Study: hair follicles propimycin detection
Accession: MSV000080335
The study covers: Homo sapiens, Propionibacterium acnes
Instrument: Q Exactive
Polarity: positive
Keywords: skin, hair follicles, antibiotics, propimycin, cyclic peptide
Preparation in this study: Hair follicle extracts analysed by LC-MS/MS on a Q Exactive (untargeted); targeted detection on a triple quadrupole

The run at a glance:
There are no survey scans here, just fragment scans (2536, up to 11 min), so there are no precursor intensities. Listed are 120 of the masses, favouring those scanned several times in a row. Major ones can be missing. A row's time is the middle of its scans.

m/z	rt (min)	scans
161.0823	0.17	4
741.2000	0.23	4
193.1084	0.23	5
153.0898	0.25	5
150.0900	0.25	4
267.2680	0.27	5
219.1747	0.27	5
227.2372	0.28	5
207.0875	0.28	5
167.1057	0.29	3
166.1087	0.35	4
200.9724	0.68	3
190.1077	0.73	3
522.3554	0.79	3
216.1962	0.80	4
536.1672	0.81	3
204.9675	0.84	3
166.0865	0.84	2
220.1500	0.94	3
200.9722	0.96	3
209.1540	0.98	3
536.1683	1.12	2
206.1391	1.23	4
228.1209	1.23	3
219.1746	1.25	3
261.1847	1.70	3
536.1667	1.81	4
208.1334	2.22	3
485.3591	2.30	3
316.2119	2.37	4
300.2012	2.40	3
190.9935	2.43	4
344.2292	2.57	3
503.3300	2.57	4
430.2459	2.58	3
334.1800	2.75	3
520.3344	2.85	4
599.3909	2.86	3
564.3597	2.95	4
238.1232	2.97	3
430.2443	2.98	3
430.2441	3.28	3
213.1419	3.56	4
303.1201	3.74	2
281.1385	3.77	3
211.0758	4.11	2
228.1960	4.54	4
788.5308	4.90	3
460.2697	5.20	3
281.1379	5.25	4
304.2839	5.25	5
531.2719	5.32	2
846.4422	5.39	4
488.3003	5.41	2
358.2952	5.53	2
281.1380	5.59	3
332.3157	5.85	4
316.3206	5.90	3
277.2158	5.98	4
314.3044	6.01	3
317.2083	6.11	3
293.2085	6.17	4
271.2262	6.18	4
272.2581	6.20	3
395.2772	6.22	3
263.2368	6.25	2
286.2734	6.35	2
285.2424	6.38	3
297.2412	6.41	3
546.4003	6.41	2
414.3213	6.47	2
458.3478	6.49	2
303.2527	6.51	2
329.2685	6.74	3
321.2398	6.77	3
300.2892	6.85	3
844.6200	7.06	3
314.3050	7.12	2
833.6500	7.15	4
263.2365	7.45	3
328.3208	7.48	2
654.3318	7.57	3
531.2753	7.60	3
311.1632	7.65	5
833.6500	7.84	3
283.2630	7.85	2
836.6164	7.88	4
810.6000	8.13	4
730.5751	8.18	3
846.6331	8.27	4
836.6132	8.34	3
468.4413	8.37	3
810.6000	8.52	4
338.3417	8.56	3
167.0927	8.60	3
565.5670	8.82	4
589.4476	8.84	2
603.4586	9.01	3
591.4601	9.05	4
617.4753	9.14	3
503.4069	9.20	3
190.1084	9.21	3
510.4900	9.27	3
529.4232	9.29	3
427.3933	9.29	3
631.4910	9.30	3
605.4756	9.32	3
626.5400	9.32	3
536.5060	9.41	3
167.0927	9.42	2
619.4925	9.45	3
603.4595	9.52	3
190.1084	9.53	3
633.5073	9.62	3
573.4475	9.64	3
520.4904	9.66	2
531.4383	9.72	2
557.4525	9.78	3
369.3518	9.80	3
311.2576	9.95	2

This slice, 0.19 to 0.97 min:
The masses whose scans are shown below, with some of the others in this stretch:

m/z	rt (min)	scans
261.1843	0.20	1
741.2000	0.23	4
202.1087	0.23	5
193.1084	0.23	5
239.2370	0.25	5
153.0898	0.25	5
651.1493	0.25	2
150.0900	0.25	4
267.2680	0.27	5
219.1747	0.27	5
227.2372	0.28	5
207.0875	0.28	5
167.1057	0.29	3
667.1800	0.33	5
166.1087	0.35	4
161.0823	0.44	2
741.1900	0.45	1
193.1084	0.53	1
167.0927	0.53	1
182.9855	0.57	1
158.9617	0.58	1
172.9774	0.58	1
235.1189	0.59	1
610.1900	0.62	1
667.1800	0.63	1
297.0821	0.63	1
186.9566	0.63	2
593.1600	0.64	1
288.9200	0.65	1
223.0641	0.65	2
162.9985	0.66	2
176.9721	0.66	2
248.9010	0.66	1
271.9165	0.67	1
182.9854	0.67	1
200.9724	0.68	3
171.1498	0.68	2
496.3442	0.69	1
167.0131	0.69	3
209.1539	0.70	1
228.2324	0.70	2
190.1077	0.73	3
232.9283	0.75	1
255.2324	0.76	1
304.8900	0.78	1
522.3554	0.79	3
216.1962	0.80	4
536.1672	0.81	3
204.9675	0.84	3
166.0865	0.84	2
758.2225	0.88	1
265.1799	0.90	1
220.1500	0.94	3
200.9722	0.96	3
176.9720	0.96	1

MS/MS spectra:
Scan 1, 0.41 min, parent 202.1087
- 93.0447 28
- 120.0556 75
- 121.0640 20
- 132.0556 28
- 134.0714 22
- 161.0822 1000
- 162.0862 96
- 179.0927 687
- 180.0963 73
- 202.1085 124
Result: Ion formula C10H12N5+; adduct and structure open. Estimated probability 1.00.
Peaks:
- 202.1085: C10H12N5+ precursor
- 161.0822: C8H9N4+ loss of C2H3N
- 120.0556: C6H6N3+ loss of C4H6N2

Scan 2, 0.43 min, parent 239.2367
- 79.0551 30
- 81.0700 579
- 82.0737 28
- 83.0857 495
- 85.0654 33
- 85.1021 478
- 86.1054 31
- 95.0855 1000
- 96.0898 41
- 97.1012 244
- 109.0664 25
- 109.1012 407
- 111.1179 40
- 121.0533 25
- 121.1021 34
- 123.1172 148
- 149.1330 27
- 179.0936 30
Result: Ion formula C16H31O+; adduct and structure open. Estimated probability 1.00.
Peaks:
- 109.1012: C8H13+
- 97.1012: C7H13+
- 95.0855: C7H11+
- 85.1021: C6H13+
- 83.0857: C6H11+
- 81.0700: C6H9+

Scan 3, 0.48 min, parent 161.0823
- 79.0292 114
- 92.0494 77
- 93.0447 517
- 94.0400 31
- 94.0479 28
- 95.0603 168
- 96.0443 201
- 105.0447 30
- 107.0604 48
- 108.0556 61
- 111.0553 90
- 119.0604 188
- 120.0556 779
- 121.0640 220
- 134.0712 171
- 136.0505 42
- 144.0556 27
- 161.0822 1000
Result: Ion formula C8H9N4+; adduct and structure open. Estimated probability 1.00.
Peaks:
- 161.0822: C8H9N4+ precursor
- 134.0712: C7H8N3+ loss of HCN
- 121.0640: C6H7N3+•
- 120.0556: C6H6N3+ loss of C2H3N
- 119.0604: C7H7N2+ loss of CH2N2
- 108.0556: C5H6N3+ loss of C3H3N
- 107.0604: C6H7N2+ loss of C2H2N2
- 95.0603: C5H7N2+ loss of C3H2N2
- 93.0447: C5H5N2+ loss of C3H4N2
- 92.0494: C6H6N+ loss of C2H3N3
- 79.0292: C4H3N2+ loss of C4H6N2

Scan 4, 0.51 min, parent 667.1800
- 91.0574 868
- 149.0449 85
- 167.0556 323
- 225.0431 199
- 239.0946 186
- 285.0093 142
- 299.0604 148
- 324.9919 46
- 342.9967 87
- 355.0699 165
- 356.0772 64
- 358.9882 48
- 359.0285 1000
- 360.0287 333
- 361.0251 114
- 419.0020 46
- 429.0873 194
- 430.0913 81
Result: Reads as siloxane background ion. Estimated probability 0.95.

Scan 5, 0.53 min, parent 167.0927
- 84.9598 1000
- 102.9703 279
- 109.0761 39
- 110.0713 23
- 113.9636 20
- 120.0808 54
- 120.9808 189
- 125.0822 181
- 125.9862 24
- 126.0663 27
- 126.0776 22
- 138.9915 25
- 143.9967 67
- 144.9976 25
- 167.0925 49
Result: Tentative composition C7H11N4O+. This spectrum alone may not be enough to confirm it. Much of the strong signal is not assigned to this ion.

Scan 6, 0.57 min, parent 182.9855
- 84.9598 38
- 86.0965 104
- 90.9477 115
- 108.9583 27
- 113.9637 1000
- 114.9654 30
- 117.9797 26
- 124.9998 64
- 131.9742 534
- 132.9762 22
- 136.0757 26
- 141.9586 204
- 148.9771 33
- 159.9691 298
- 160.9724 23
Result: Reads as inorganic or metal-containing ion. Estimated probability 0.80.

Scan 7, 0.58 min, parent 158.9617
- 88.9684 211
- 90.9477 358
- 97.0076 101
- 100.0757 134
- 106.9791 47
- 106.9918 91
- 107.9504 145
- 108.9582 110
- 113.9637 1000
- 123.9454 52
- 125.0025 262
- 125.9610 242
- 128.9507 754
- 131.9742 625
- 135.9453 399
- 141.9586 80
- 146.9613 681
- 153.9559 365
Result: Reads as salt cluster ion. Estimated probability 0.80.

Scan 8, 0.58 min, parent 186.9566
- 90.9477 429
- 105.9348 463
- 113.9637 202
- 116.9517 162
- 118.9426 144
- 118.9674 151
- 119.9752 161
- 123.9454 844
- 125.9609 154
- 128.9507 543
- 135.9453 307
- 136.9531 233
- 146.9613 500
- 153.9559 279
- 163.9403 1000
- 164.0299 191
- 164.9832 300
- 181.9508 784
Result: Reads as inorganic or metal-containing ion. Estimated probability 0.80.

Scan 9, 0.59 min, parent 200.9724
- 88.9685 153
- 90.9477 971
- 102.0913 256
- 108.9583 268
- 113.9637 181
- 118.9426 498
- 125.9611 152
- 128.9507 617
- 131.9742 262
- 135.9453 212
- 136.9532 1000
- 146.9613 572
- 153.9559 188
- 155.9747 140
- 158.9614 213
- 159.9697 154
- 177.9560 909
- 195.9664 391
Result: Reads as inorganic or metal-containing ion. Estimated probability 0.80.

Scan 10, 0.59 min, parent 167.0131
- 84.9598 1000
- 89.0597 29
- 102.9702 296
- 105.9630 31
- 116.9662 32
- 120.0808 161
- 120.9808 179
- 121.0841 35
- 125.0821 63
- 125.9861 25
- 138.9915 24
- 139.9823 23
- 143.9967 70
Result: Likely calcium adduct ion: CaC5H7N2O2+. Estimated probability 0.86.

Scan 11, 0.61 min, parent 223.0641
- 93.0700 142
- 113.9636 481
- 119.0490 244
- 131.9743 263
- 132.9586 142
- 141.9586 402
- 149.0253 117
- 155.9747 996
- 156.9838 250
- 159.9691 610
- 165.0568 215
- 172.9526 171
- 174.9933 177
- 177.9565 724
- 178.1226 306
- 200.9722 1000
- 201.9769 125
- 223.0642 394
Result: Reads as inorganic or metal-containing ion. A better scan would help confirm this. Estimated probability 0.78.

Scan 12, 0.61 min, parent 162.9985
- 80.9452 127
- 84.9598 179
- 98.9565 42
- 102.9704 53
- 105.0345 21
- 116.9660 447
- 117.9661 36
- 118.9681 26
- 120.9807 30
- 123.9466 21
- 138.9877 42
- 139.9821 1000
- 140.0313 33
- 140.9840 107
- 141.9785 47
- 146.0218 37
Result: Reads as inorganic or metal-containing ion. Estimated probability 0.80.

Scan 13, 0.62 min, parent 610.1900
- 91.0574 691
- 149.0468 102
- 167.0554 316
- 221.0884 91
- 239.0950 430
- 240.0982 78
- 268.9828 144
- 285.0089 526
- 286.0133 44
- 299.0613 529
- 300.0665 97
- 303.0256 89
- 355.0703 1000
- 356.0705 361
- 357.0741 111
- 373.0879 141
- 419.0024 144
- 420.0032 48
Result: Reads as siloxane background ion. Estimated probability 0.95.

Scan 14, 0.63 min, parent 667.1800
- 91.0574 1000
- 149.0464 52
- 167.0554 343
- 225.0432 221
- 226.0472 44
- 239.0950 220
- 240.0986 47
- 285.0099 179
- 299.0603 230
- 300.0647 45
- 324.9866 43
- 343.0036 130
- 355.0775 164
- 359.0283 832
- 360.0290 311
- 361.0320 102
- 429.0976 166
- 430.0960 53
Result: Reads as siloxane background ion. Estimated probability 0.95.

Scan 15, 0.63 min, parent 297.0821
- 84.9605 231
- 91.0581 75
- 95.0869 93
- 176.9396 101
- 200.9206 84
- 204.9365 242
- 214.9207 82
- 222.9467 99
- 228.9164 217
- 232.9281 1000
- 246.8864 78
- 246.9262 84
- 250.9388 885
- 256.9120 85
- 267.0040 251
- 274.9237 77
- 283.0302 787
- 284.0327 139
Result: Likely iron adduct ion: FeC10H25O4S+. Estimated probability 0.56.

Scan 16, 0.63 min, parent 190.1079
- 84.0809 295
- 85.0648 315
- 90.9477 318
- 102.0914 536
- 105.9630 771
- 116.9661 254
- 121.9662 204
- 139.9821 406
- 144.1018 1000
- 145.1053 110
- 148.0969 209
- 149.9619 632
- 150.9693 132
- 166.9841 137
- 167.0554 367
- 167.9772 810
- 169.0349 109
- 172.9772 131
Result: Ion formula C8H16NO4+; adduct and structure open. Much of the strong signal is not assigned to this ion.

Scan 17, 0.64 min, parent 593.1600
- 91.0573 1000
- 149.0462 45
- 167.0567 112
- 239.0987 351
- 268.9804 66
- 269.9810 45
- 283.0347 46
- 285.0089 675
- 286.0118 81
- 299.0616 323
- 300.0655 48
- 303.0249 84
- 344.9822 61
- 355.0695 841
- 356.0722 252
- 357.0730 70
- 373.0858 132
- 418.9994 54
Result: Reads as siloxane background ion. Estimated probability 0.95.

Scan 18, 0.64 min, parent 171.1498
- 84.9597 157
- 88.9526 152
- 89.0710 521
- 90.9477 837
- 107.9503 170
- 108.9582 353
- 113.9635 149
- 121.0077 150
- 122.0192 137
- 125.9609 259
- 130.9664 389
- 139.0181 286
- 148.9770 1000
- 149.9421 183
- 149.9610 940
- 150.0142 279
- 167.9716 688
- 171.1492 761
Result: Tentative composition C9H19N2O+. Much of the strong signal is not assigned to this ion.

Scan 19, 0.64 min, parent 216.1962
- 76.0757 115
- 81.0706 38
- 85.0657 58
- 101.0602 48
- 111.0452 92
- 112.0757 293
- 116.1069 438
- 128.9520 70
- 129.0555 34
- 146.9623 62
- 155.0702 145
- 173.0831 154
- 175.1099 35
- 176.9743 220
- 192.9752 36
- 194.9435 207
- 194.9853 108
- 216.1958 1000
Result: Likely formula C12H25NO2 ([M+H]+, ion C12H26NO2+).

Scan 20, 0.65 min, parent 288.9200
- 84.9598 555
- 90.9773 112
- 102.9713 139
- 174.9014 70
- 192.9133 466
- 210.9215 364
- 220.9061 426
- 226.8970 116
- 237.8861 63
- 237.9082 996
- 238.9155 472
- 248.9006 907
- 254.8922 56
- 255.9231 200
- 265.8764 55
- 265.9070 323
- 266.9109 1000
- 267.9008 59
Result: Reads as inorganic or metal-containing ion. Estimated probability 0.80.

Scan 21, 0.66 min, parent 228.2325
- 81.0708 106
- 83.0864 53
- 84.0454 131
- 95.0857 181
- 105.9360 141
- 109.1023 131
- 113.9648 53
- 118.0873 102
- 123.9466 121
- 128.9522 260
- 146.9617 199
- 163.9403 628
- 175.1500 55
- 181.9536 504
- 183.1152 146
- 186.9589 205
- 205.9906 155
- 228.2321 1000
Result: Tentative composition C14H30NO+. This spectrum alone may not be enough to confirm it. Much of the strong signal is not assigned to this ion.

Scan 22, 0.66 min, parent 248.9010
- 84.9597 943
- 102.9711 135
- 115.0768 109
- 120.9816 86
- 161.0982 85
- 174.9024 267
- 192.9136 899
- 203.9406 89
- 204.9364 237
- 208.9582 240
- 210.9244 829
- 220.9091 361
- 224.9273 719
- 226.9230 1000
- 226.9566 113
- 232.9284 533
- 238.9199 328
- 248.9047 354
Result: Reads as inorganic or metal-containing ion. Estimated probability 0.80.

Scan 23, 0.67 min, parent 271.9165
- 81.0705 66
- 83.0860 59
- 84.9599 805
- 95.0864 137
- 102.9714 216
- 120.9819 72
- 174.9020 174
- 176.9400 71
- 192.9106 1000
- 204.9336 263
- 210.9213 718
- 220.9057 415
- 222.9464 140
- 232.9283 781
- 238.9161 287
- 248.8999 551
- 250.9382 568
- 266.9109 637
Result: Reads as inorganic or metal-containing ion. Estimated probability 0.80.

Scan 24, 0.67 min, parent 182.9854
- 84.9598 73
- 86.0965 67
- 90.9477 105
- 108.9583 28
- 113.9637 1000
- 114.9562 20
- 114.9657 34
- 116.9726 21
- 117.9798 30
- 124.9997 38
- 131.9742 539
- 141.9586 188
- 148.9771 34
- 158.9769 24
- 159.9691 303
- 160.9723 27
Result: Reads as inorganic or metal-containing ion. Estimated probability 0.80.

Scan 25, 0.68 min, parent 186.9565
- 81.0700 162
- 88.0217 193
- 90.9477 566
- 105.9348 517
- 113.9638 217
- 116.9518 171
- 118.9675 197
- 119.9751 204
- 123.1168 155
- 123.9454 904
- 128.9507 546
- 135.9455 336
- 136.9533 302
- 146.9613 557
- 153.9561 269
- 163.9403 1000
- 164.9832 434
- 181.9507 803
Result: Reads as inorganic or metal-containing ion. Estimated probability 0.80.

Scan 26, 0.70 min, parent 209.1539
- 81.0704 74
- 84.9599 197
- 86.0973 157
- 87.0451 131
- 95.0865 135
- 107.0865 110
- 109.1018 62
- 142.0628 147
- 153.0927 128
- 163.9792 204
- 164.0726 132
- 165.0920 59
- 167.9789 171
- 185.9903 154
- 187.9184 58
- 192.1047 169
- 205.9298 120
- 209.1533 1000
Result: Low-mass fragments fit 165.0920 C10H13O2+, 109.1018 C8H13+, 107.0865 C8H11+, 95.0865 C7H11+, 87.0451 C4H7O2+, 86.0973 C5H12N+, 81.0704 C6H9+. Often a marker: 86.0973 (leucine or isoleucine immonium); isomers are possible.

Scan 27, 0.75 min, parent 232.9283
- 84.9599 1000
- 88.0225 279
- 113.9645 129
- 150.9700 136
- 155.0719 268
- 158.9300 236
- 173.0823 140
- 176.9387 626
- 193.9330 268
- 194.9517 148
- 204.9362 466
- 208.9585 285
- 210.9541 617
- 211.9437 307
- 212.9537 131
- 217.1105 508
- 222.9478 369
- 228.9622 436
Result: Reads as inorganic or metal-containing ion. Estimated probability 0.80.

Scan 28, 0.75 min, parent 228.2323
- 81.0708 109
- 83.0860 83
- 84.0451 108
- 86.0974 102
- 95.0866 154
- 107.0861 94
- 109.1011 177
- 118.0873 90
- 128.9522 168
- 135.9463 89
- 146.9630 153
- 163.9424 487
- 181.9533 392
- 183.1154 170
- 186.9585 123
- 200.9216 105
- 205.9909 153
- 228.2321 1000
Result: Tentative composition C14H30NO+.

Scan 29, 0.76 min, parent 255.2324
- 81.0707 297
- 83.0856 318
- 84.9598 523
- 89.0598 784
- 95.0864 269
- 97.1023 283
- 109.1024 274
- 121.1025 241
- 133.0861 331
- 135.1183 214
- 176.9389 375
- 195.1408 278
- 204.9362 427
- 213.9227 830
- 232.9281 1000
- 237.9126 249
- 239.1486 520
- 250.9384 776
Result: Likely formula C16H30O2 ([M+H]+, ion C16H31O2+). Much of the strong signal is not assigned to this ion.

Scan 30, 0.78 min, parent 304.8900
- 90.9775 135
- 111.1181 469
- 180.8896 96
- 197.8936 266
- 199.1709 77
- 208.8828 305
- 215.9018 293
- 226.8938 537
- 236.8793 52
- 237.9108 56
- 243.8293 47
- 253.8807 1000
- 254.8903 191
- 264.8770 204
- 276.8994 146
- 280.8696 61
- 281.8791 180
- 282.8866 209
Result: Reads as inorganic or metal-containing ion. Estimated probability 0.80.

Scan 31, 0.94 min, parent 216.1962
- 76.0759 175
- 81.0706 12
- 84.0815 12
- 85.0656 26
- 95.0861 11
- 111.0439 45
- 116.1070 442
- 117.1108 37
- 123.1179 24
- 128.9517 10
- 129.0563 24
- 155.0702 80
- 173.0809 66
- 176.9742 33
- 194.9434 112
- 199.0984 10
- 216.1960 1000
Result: Likely formula C12H25NO2 ([M+H]+, ion C12H26NO2+). Estimated probability 0.92.
Possible structures for C12H25NO2 [M+H]+ (probability):
- 1-(2-hydroxypropyl)-2,2,6,6-tetramethylpiperidin-4-ol, CC(O)CN1C(C)(C)CC(O)CC1(C)C: 0.07
- 1-(3-hydroxypropyl)-2,2,6,6-tetramethylpiperidin-4-ol, CC1(C)CC(O)CC(C)(C)N1CCCO (in silico): 0.03
- something else: 0.90
Peaks:
- 216.1960: C12H26NO2+ precursor
- 116.1070: C6H14NO+
- 85.0656: C5H9O+
- 76.0759: C3H10NO+

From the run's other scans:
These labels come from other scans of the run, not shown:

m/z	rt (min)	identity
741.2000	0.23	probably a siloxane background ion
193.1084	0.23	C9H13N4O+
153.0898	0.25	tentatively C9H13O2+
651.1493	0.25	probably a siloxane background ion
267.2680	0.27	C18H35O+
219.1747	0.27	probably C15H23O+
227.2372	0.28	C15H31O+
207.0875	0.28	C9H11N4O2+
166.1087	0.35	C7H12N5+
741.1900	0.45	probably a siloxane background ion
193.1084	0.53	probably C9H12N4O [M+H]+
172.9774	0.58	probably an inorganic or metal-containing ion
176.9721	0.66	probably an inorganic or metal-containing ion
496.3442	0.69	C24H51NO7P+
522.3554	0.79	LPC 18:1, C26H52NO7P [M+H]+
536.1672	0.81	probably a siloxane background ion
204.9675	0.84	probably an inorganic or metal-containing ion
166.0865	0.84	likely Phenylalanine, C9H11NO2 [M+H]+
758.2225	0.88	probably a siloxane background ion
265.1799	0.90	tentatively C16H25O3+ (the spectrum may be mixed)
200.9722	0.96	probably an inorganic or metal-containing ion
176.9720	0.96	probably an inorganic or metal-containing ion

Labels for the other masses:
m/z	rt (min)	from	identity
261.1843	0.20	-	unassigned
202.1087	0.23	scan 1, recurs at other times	C10H12N5+ (perhaps background, or a peak's tail)
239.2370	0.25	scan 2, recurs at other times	C16H31O+ (perhaps background, or a peak's tail)
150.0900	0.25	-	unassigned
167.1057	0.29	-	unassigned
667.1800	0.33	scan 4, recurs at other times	probably a siloxane background ion (perhaps background, or a peak's tail)
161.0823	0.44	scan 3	C8H9N4+
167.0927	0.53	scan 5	tentatively C7H11N4O+ (the spectrum may be mixed)
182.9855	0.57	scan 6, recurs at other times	probably an inorganic or metal-containing ion (perhaps background, or a peak's tail)
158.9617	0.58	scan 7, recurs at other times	probably a salt cluster ion (perhaps background, or a peak's tail)
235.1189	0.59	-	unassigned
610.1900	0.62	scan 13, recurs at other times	probably a siloxane background ion (perhaps background, or a peak's tail)
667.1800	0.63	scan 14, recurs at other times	probably a siloxane background ion (perhaps background, or a peak's tail)
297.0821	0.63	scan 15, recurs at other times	probably an iron adduct ion (perhaps background, or a peak's tail)
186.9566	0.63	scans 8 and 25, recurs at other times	probably an inorganic or metal-containing ion (perhaps background, or a peak's tail)
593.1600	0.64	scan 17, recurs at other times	probably a siloxane background ion (perhaps background, or a peak's tail)
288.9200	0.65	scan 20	probably an inorganic or metal-containing ion
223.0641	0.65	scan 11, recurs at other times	probably an inorganic or metal-containing ion (perhaps background, or a peak's tail)
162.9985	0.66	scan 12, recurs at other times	probably an inorganic or metal-containing ion (perhaps background, or a peak's tail)
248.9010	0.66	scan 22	probably an inorganic or metal-containing ion
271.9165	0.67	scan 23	probably an inorganic or metal-containing ion
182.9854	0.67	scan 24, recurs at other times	probably an inorganic or metal-containing ion (perhaps background, or a peak's tail)
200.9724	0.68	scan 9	probably an inorganic or metal-containing ion
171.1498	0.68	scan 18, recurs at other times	tentatively C9H19N2O+ (the spectrum may be mixed) (perhaps background, or a peak's tail)
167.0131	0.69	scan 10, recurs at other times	probably a calcium adduct ion (perhaps background, or a peak's tail)
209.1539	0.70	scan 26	unassigned
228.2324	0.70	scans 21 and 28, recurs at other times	tentatively C14H30NO+ (the spectrum may be mixed) (perhaps background, or a peak's tail)
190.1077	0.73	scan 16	probably C8H16NO4+ (the spectrum may be mixed)
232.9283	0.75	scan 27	probably an inorganic or metal-containing ion
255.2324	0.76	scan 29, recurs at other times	probably C16H30O2 [M+H]+ (the spectrum may be mixed) (perhaps background, or a peak's tail)
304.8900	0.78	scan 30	probably an inorganic or metal-containing ion
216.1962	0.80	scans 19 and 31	probably C12H25NO2 [M+H]+
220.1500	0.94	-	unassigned